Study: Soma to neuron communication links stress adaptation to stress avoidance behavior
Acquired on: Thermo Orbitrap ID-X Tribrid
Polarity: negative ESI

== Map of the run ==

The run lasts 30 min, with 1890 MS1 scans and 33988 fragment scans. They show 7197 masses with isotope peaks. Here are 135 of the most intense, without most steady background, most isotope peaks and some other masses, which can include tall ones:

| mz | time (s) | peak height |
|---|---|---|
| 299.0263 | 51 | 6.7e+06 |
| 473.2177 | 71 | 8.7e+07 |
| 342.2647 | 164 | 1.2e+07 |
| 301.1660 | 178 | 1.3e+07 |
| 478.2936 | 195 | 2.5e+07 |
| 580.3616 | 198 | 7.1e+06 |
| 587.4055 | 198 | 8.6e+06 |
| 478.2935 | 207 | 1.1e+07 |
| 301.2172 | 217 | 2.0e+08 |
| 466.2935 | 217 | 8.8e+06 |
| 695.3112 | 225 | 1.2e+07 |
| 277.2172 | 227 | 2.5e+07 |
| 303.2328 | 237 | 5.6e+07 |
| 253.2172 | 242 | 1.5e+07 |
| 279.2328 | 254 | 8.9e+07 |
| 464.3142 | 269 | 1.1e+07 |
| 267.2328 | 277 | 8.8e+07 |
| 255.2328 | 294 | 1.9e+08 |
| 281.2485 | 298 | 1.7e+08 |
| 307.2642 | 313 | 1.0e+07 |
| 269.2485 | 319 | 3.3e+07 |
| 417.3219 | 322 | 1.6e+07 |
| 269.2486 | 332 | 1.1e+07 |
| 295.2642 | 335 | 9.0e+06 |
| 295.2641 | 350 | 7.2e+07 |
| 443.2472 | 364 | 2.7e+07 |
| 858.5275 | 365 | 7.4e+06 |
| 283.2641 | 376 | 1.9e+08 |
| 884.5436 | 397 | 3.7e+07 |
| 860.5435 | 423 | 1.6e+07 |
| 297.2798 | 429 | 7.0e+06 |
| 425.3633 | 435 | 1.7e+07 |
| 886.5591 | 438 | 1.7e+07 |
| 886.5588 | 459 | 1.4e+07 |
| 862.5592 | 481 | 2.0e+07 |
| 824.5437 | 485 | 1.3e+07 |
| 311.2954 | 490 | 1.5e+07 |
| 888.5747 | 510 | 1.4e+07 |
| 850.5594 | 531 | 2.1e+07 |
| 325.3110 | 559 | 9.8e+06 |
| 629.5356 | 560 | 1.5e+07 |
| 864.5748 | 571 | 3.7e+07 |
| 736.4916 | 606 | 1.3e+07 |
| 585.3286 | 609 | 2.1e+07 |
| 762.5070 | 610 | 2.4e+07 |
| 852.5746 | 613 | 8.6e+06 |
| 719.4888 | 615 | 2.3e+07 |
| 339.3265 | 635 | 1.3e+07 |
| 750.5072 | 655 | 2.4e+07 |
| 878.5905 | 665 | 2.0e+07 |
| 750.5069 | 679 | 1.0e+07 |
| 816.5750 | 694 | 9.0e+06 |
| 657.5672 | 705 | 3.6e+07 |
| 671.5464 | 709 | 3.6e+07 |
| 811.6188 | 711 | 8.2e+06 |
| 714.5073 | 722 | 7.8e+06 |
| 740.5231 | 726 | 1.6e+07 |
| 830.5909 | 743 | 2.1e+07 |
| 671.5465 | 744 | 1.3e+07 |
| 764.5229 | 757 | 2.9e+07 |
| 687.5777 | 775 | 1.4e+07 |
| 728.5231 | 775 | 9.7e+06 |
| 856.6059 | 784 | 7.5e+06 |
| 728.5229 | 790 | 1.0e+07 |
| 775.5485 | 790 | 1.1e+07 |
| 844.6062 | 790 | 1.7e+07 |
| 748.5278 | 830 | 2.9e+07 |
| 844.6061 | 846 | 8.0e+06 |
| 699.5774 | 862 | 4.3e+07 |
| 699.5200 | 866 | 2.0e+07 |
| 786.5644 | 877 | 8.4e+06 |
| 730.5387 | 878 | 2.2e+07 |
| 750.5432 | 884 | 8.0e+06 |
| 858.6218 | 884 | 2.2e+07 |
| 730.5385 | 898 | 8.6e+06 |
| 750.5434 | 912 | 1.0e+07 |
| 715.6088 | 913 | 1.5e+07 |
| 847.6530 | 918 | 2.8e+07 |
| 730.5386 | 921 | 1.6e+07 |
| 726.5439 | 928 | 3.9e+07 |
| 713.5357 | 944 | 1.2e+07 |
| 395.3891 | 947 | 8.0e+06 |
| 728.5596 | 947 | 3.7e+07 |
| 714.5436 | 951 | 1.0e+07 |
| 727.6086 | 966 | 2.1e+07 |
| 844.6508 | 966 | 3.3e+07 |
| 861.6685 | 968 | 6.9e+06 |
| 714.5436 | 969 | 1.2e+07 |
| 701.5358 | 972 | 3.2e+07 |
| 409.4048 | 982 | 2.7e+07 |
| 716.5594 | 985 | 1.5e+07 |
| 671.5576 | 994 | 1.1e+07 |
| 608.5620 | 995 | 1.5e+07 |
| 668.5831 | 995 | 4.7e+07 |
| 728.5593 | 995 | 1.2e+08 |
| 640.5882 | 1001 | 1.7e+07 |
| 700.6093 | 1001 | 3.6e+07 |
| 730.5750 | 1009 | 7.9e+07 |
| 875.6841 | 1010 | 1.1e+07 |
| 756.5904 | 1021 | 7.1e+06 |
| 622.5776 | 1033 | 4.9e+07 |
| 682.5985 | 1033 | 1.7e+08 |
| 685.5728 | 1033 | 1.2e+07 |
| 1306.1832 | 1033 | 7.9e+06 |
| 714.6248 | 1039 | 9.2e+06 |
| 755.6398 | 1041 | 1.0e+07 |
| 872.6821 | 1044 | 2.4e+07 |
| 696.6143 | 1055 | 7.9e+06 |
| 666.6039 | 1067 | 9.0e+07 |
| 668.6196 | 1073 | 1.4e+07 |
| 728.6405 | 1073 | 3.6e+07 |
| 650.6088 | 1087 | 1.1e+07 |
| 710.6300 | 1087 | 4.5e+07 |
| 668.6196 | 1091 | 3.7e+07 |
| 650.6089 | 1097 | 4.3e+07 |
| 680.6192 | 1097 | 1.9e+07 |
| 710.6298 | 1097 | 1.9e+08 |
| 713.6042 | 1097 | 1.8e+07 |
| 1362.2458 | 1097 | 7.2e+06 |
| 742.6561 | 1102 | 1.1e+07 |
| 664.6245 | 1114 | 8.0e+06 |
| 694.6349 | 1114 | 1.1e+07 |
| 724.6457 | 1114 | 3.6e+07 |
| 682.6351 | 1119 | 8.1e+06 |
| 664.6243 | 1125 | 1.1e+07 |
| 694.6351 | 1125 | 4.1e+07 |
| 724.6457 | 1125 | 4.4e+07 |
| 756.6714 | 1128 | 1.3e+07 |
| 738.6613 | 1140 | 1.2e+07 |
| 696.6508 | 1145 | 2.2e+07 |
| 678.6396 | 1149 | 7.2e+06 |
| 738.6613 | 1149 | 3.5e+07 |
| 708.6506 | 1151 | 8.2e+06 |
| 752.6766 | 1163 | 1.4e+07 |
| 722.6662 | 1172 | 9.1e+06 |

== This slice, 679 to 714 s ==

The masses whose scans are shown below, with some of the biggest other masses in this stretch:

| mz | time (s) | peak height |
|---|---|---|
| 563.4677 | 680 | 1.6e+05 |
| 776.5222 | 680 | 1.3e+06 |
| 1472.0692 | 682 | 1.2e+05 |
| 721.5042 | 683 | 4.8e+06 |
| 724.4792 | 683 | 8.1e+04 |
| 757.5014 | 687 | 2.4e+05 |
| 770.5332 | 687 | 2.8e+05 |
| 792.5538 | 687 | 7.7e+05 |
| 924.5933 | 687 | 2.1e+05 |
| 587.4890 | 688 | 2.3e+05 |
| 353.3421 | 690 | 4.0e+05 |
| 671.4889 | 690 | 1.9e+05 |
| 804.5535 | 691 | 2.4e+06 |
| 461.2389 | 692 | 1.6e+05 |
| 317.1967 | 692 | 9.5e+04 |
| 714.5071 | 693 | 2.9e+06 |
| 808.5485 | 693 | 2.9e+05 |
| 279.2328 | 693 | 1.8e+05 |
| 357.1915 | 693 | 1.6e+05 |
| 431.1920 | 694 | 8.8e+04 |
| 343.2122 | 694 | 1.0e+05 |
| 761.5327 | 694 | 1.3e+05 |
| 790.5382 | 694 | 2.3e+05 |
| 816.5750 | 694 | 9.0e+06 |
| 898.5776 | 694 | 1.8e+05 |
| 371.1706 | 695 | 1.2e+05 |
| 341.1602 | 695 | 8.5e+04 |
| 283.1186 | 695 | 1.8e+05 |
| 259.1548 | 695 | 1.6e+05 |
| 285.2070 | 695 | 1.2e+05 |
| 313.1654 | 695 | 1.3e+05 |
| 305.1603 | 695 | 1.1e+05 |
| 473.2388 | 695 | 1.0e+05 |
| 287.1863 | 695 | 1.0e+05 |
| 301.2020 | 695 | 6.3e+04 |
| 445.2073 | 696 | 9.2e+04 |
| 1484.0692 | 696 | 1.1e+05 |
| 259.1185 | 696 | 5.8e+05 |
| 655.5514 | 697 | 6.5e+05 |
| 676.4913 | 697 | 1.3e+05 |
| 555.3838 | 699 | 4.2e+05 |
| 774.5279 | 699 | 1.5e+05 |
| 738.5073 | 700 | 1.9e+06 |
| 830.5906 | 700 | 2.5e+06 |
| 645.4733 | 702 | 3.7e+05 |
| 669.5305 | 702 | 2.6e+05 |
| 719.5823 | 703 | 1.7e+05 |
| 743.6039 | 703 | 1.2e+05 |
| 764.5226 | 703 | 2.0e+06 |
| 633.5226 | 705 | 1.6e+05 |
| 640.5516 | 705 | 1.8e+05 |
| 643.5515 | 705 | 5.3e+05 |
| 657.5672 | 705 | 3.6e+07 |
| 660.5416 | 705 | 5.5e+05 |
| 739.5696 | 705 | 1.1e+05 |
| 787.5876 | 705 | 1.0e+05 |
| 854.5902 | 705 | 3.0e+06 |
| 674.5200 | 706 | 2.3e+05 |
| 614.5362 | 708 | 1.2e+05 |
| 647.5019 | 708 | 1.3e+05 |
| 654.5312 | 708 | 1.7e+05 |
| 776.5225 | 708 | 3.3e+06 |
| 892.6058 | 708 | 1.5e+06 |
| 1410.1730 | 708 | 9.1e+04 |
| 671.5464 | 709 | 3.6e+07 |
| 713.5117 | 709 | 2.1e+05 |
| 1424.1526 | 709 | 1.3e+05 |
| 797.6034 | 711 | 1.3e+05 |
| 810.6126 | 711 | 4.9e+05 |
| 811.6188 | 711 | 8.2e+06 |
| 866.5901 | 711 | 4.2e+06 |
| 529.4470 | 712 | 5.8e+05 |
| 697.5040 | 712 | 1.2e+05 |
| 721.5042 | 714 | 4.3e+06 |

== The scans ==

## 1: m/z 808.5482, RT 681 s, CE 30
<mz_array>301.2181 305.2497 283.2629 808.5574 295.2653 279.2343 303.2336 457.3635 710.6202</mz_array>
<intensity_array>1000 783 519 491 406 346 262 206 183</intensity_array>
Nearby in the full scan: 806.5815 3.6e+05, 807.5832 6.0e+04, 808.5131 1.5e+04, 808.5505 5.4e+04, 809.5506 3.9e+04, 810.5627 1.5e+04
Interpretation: Ion C45H79NO9P-, likely [M-H]- of C45H80NO9P; structure open.
Assigned peaks: m/z 808.5574 C45H79NO9P- (precursor); m/z 303.2336 C20H31O2-; m/z 301.2181 C20H29O2-
Candidates for C45H80NO9P [M-H]-, with the chance of each: CCCCCCC=CCC=CCC=CCC=CCCC(=O)OC(COC(=O)CCCCCCCCCCCCCCCCC)COP(=O)(O)OCC(N)C(C)=O: 20%; CCC=CCC=CCC=CCCCCCCCCCC(=O)OCC(COP(=O)(O)OCCNC(=O)CCCCC)OC(=O)CCCCCCCC=CCCCC: 12%; CCCCC=CCCCCCCCC(=O)OCC(COP(=O)(O)OCCNC(=O)CCCCC)OC(=O)CCCCCCC=CCC=CCC=CCCCCC: 10%; not listed: 58%

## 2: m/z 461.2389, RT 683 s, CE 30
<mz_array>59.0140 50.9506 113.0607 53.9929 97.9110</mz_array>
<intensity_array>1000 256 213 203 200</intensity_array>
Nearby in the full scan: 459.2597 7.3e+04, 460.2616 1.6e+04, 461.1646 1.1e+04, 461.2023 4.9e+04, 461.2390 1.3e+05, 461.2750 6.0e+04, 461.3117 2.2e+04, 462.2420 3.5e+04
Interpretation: The ion is C22H37O10-. This scan alone may not settle the call. The spectrum may be mixed.
Assigned peaks: m/z 113.0607 C6H9O2-; m/z 59.0140 C2H3O2-

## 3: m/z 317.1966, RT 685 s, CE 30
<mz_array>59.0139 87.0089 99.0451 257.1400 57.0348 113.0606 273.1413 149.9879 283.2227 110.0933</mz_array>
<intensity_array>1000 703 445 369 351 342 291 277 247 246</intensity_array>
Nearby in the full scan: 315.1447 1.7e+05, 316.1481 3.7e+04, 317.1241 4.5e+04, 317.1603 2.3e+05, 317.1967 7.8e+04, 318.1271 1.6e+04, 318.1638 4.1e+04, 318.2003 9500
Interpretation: The ion is C16H29O6-.
Assigned peaks: m/z 257.1400 C13H21O5- loss of C3H8O; m/z 113.0606 C6H9O2-; m/z 99.0451 C5H7O2-; m/z 87.0089 C3H3O3-; m/z 59.0139 C2H3O2-; m/z 57.0348 C3H5O-

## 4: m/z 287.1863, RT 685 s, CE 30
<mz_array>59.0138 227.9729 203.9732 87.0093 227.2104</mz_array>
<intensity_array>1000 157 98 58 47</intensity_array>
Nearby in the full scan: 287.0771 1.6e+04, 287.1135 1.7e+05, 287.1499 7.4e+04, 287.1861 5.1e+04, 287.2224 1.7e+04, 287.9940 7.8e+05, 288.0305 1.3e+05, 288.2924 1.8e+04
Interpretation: The ion is C15H27O5-. Another ion of the same compound would help confirm this.
Assigned peaks: m/z 87.0093 C3H3O3-; m/z 59.0138 C2H3O2-

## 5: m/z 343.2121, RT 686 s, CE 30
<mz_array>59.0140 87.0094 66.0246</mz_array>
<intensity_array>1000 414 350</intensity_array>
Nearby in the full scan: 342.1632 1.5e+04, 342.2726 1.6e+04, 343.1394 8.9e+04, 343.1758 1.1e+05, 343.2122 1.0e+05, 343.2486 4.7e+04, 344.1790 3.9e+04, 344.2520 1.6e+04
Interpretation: The ion is C18H31O6-.
Assigned peaks: m/z 87.0094 C3H3O3-; m/z 59.0140 C2H3O2-

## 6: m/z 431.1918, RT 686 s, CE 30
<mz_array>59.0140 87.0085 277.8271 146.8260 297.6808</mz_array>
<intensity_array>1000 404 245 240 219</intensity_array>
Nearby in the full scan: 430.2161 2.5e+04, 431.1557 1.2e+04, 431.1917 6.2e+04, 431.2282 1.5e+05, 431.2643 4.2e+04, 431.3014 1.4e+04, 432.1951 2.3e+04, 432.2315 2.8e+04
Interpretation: The ion is C20H31O10-.
Assigned peaks: m/z 87.0085 C3H3O3-; m/z 59.0140 C2H3O2-

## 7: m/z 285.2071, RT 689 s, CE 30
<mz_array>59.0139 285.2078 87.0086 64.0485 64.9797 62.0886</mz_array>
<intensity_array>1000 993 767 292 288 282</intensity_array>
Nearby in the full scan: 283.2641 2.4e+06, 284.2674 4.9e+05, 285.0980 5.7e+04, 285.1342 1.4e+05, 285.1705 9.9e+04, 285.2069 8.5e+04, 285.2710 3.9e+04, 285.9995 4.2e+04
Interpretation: The ion is C16H29O4-.
Assigned peaks: m/z 285.2078 C16H29O4- (precursor); m/z 87.0086 C3H3O3-; m/z 59.0139 C2H3O2-

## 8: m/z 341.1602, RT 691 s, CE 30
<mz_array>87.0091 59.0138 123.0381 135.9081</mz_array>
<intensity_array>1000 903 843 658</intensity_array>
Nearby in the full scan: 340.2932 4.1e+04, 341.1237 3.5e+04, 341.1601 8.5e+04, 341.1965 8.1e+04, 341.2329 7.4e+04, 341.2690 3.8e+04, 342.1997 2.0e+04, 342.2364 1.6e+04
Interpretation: The ion is C17H25O7-.
Assigned peaks: m/z 87.0091 C3H3O3-; m/z 59.0138 C2H3O2-

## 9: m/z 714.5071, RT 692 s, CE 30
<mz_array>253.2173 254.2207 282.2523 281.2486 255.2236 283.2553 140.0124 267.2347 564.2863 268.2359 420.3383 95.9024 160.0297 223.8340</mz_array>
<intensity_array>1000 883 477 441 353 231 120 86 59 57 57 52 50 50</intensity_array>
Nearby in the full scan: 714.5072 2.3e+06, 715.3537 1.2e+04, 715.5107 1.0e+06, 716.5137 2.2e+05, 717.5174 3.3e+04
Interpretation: Fragments are those of a phosphatidylethanolamine. Mass fits PE 16:1_18:1, C39H74NO8P, as [M-H]-. Double-bond positions are not determined.
Assigned peaks: m/z 281.2486 C18H33O2-; m/z 253.2173 C16H29O2-; m/z 140.0124 C2H7NO4P-

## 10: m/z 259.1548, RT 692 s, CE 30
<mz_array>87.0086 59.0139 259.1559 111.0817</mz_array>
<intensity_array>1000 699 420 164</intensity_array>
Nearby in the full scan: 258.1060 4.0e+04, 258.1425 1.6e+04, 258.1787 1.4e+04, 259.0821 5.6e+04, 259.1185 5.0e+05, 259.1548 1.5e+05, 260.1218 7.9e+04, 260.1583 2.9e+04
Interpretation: The ion is C13H23O5-.
Assigned peaks: m/z 259.1559 C13H23O5- (precursor); m/z 111.0817 C7H11O-; m/z 87.0086 C3H3O3-; m/z 59.0139 C2H3O2-

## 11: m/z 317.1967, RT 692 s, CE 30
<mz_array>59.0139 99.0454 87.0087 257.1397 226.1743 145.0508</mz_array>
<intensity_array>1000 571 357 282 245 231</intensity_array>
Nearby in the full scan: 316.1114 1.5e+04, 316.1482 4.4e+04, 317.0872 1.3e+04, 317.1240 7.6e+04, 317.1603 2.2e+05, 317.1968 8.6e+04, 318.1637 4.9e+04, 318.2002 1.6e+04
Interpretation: The ion is C16H29O6-.
Assigned peaks: m/z 257.1397 C13H21O5- loss of C3H8O; m/z 145.0508 C6H9O4-; m/z 99.0454 C5H7O2-; m/z 87.0087 C3H3O3-; m/z 59.0139 C2H3O2-

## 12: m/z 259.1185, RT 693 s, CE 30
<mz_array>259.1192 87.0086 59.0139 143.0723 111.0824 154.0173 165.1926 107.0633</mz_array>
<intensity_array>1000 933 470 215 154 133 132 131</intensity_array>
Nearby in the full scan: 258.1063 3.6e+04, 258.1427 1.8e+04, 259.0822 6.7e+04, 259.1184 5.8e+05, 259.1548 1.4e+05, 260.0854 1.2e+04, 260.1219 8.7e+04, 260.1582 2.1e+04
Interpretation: The ion is C12H19O6-. This scan alone may not settle the call.
Assigned peaks: m/z 259.1192 C12H19O6- (precursor); m/z 143.0723 C7H11O3-; m/z 111.0824 C7H11O-; m/z 87.0086 C3H3O3-; m/z 59.0139 C2H3O2-
Candidates for C12H20O6 [M-H]-, with the chance of each: CC1(C)C(O)C1(O)C1OC2(O)C(C)(C)C2(O)C1O: 7%; 8-[(2S,4S)-2,4-dihydroxy-3-oxooxolan-2-yl]octanoic acid, O=C(O)CCCCCCCC1(O)OCC(O)C1=O: 5%; CC(C)=C(O)C1(O)C(O)C(O)C(O)(C=O)C1(C)C: 4%; not listed: 84%

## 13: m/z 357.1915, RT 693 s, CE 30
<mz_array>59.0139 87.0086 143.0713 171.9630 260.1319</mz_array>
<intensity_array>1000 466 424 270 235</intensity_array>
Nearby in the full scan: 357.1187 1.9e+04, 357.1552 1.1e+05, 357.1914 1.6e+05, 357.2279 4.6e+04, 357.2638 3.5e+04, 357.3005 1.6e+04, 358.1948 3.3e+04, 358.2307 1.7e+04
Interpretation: Tentative composition C18H29O7-. The spectrum may be mixed.
Assigned peaks: m/z 143.0713 C7H11O3-; m/z 87.0086 C3H3O3-; m/z 59.0139 C2H3O2-

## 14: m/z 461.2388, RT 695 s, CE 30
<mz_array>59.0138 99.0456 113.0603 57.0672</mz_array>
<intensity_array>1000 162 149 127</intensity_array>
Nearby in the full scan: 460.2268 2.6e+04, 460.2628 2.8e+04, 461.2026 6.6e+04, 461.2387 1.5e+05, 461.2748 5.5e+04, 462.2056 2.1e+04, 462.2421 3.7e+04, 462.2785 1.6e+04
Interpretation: Tentative composition C22H37O10-. This scan alone may not settle the call.
Assigned peaks: m/z 113.0603 C6H9O2-; m/z 99.0456 C5H7O2-; m/z 59.0138 C2H3O2-

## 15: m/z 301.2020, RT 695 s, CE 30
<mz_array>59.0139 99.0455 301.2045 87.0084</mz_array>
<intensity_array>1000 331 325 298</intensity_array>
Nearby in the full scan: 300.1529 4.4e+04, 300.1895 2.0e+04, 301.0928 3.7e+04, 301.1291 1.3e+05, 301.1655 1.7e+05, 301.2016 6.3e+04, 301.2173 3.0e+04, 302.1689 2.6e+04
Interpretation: Tentative composition C16H29O5-. The spectrum may be mixed.
Assigned peaks: m/z 301.2045 C16H29O5- (precursor); m/z 99.0455 C5H7O2-; m/z 87.0084 C3H3O3-; m/z 59.0139 C2H3O2-

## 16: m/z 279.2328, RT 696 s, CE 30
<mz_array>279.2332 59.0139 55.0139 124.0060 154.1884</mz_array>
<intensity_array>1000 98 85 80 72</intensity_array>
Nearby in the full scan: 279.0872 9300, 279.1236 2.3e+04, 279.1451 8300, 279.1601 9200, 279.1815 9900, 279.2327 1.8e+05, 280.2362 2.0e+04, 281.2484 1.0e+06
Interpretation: Tentative composition C18H31O2-. This scan alone may not settle the call.

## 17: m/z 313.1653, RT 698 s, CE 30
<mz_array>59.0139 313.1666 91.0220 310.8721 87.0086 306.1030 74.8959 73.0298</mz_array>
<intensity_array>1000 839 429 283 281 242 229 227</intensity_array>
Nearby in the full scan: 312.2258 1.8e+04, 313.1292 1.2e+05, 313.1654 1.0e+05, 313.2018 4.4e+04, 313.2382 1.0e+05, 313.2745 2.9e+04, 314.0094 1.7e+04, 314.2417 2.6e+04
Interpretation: Tentative composition C16H25O6-. This scan alone may not settle the call. The spectrum may be mixed.
Assigned peaks: m/z 313.1666 C16H25O6- (precursor); m/z 87.0086 C3H3O3-; m/z 73.0298 C3H5O2-; m/z 59.0139 C2H3O2-

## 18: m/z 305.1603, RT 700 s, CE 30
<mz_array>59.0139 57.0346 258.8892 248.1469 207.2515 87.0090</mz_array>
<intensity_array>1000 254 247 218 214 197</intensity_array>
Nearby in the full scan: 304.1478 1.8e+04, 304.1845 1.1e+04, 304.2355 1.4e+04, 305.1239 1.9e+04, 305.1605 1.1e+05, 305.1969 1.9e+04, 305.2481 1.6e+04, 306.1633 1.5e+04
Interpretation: Tentative composition C14H25O7-.
Assigned peaks: m/z 87.0090 C3H3O3-; m/z 59.0139 C2H3O2-; m/z 57.0346 C3H5O-

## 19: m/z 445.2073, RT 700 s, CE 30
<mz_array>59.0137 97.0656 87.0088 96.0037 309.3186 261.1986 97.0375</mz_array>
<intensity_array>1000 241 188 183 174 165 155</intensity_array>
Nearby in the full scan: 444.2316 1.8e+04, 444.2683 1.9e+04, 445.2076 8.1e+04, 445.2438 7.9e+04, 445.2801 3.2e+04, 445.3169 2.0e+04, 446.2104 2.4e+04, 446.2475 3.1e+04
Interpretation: Tentative composition C21H33O10-. This scan alone may not settle the call. The spectrum may be mixed.
Assigned peaks: m/z 97.0656 C6H9O-; m/z 87.0088 C3H3O3-; m/z 59.0137 C2H3O2-

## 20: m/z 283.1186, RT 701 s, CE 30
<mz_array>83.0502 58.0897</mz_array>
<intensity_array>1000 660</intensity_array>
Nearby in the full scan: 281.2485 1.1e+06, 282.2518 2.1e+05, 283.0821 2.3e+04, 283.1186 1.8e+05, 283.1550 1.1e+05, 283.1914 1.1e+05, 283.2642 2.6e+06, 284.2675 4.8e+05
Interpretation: Tentative composition C14H19O6-. This scan alone may not settle the call. The spectrum may be mixed.
Assigned peaks: m/z 83.0502 C5H7O-

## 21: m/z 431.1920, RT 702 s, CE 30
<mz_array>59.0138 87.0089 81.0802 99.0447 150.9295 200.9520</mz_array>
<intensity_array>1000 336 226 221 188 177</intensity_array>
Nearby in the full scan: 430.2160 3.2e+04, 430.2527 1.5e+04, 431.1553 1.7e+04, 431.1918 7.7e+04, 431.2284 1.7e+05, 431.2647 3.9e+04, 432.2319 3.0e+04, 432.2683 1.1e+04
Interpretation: Tentative composition C20H31O10-. The spectrum may be mixed.
Assigned peaks: m/z 99.0447 C5H7O2-; m/z 87.0089 C3H3O3-; m/z 59.0138 C2H3O2-

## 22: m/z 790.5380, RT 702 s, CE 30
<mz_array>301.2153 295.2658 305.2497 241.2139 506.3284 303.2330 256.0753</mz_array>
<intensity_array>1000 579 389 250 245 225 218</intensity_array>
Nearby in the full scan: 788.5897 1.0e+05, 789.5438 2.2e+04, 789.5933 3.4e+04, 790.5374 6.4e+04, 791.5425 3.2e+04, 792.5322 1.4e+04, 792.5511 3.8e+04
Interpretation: Tentative composition C45H77NO8P-. This scan alone may not settle the call.

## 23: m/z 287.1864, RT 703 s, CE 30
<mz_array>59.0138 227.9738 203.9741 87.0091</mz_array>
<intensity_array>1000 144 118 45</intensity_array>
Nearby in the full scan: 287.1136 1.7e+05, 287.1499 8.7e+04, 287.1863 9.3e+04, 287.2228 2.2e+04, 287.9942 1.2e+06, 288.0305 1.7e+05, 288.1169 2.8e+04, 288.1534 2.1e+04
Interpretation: Tentative composition C15H27O5-. Another ion of the same compound would help confirm this. The spectrum may be mixed.
Assigned peaks: m/z 87.0091 C3H3O3-; m/z 59.0138 C2H3O2-

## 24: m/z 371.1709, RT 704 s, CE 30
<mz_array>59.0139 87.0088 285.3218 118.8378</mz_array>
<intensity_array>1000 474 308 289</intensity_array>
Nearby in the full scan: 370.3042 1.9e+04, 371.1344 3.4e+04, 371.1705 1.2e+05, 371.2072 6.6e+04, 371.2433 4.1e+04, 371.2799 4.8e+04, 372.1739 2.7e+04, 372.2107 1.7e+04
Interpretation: Tentative composition C18H27O8-. The spectrum may be mixed.
Assigned peaks: m/z 87.0088 C3H3O3-; m/z 59.0139 C2H3O2-

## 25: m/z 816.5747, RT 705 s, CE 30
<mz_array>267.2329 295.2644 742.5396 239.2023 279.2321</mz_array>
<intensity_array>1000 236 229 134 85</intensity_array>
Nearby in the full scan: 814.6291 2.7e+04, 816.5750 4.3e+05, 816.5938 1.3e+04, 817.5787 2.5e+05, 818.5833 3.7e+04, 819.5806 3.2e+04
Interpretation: PC 17:1_17:1, C42H80NO8P, [M+CH3COO]-; phosphatidylcholine by its class-specific fragments. Chain lengths come from the fragments; sn-positions and double-bond positions are open.
Assigned peaks: m/z 742.5396 C41H77NO8P- loss of C3H6O2; m/z 295.2644 C19H35O2-; m/z 279.2321 C18H31O2-; m/z 267.2329 C17H31O2-; m/z 239.2023 C15H27O2-

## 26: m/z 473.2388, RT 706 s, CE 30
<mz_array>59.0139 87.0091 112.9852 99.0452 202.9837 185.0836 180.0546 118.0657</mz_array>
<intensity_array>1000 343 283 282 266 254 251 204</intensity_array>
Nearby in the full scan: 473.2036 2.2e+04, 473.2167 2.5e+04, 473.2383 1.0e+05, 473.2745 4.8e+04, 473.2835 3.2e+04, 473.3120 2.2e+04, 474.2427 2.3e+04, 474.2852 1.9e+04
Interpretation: Tentative composition C23H37O10-. This scan alone may not settle the call. The spectrum may be mixed.
Assigned peaks: m/z 99.0452 C5H7O2-; m/z 87.0091 C3H3O3-; m/z 59.0139 C2H3O2-

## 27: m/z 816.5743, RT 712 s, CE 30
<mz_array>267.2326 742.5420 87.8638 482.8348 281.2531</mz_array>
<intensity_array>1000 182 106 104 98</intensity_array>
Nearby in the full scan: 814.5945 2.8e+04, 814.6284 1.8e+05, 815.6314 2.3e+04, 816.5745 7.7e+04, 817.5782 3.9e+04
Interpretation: phosphatidylcholine; PC 17:1_17:1; C42H80NO8P; [M+CH3COO]-.
Assigned peaks: m/z 267.2326 C17H31O2-

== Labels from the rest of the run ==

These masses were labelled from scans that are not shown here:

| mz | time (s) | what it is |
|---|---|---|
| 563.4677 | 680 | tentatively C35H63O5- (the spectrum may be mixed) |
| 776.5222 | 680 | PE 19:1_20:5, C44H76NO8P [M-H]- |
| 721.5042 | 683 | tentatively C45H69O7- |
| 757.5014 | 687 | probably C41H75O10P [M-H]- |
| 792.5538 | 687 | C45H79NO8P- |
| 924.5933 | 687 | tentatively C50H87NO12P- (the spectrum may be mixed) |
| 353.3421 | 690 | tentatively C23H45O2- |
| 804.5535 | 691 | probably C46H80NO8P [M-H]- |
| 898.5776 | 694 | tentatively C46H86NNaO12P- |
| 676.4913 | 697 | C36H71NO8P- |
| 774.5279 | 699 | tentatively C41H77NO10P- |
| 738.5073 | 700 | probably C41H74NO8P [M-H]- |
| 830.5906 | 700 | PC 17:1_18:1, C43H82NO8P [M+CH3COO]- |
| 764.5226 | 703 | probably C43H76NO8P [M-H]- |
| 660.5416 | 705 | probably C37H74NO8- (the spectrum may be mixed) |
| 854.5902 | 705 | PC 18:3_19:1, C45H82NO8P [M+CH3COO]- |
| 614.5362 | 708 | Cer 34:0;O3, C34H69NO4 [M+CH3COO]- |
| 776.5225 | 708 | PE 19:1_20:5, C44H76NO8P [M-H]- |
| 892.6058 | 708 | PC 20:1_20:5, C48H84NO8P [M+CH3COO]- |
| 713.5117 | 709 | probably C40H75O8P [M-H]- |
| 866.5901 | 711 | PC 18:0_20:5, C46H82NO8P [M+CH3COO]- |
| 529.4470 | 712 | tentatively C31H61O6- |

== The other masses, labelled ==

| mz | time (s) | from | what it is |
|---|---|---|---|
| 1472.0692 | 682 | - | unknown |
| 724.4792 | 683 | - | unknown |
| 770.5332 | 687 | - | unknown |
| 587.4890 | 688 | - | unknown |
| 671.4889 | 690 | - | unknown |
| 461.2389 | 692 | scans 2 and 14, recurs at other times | probably C22H37O10- (the spectrum may be mixed) (perhaps background, or a peak's tail) |
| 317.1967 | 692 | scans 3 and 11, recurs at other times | C16H29O6- (perhaps background, or a peak's tail) |
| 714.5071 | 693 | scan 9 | PE 16:1_18:1, C39H74NO8P [M-H]- |
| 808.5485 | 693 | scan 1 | probably C45H80NO9P [M-H]- |
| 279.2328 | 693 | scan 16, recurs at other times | tentatively C18H31O2- (perhaps background, or a peak's tail) |
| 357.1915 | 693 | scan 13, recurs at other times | tentatively C18H29O7- (the spectrum may be mixed) (perhaps background, or a peak's tail) |
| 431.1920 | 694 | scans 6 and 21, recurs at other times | C20H31O10- (perhaps background, or a peak's tail) |
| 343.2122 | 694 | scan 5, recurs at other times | C18H31O6- (perhaps background, or a peak's tail) |
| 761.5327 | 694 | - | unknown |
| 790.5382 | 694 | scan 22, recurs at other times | tentatively C45H77NO8P- (perhaps background, or a peak's tail) |
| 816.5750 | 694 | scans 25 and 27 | PC 17:1_17:1, C42H80NO8P [M+CH3COO]- |
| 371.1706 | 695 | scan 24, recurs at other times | tentatively C18H27O8- (the spectrum may be mixed) (perhaps background, or a peak's tail) |
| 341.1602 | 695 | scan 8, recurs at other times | C17H25O7- (perhaps background, or a peak's tail) |
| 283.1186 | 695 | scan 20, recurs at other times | tentatively C14H19O6- (the spectrum may be mixed) (perhaps background, or a peak's tail) |
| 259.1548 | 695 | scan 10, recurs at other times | C13H23O5- (perhaps background, or a peak's tail) |
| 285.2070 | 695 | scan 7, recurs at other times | C16H29O4- (perhaps background, or a peak's tail) |
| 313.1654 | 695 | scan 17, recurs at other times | tentatively C16H25O6- (the spectrum may be mixed) (perhaps background, or a peak's tail) |
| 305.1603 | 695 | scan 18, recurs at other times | tentatively C14H25O7- (perhaps background, or a peak's tail) |
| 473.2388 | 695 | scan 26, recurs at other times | tentatively C23H37O10- (the spectrum may be mixed) (perhaps background, or a peak's tail) |
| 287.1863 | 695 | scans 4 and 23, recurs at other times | probably C15H27O5- (perhaps background, or a peak's tail) |
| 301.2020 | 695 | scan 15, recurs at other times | tentatively C16H29O5- (the spectrum may be mixed) (perhaps background, or a peak's tail) |
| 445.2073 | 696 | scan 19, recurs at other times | tentatively C21H33O10- (the spectrum may be mixed) (perhaps background, or a peak's tail) |
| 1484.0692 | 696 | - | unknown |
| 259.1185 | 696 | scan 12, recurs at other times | probably C12H19O6- (perhaps background, or a peak's tail) |
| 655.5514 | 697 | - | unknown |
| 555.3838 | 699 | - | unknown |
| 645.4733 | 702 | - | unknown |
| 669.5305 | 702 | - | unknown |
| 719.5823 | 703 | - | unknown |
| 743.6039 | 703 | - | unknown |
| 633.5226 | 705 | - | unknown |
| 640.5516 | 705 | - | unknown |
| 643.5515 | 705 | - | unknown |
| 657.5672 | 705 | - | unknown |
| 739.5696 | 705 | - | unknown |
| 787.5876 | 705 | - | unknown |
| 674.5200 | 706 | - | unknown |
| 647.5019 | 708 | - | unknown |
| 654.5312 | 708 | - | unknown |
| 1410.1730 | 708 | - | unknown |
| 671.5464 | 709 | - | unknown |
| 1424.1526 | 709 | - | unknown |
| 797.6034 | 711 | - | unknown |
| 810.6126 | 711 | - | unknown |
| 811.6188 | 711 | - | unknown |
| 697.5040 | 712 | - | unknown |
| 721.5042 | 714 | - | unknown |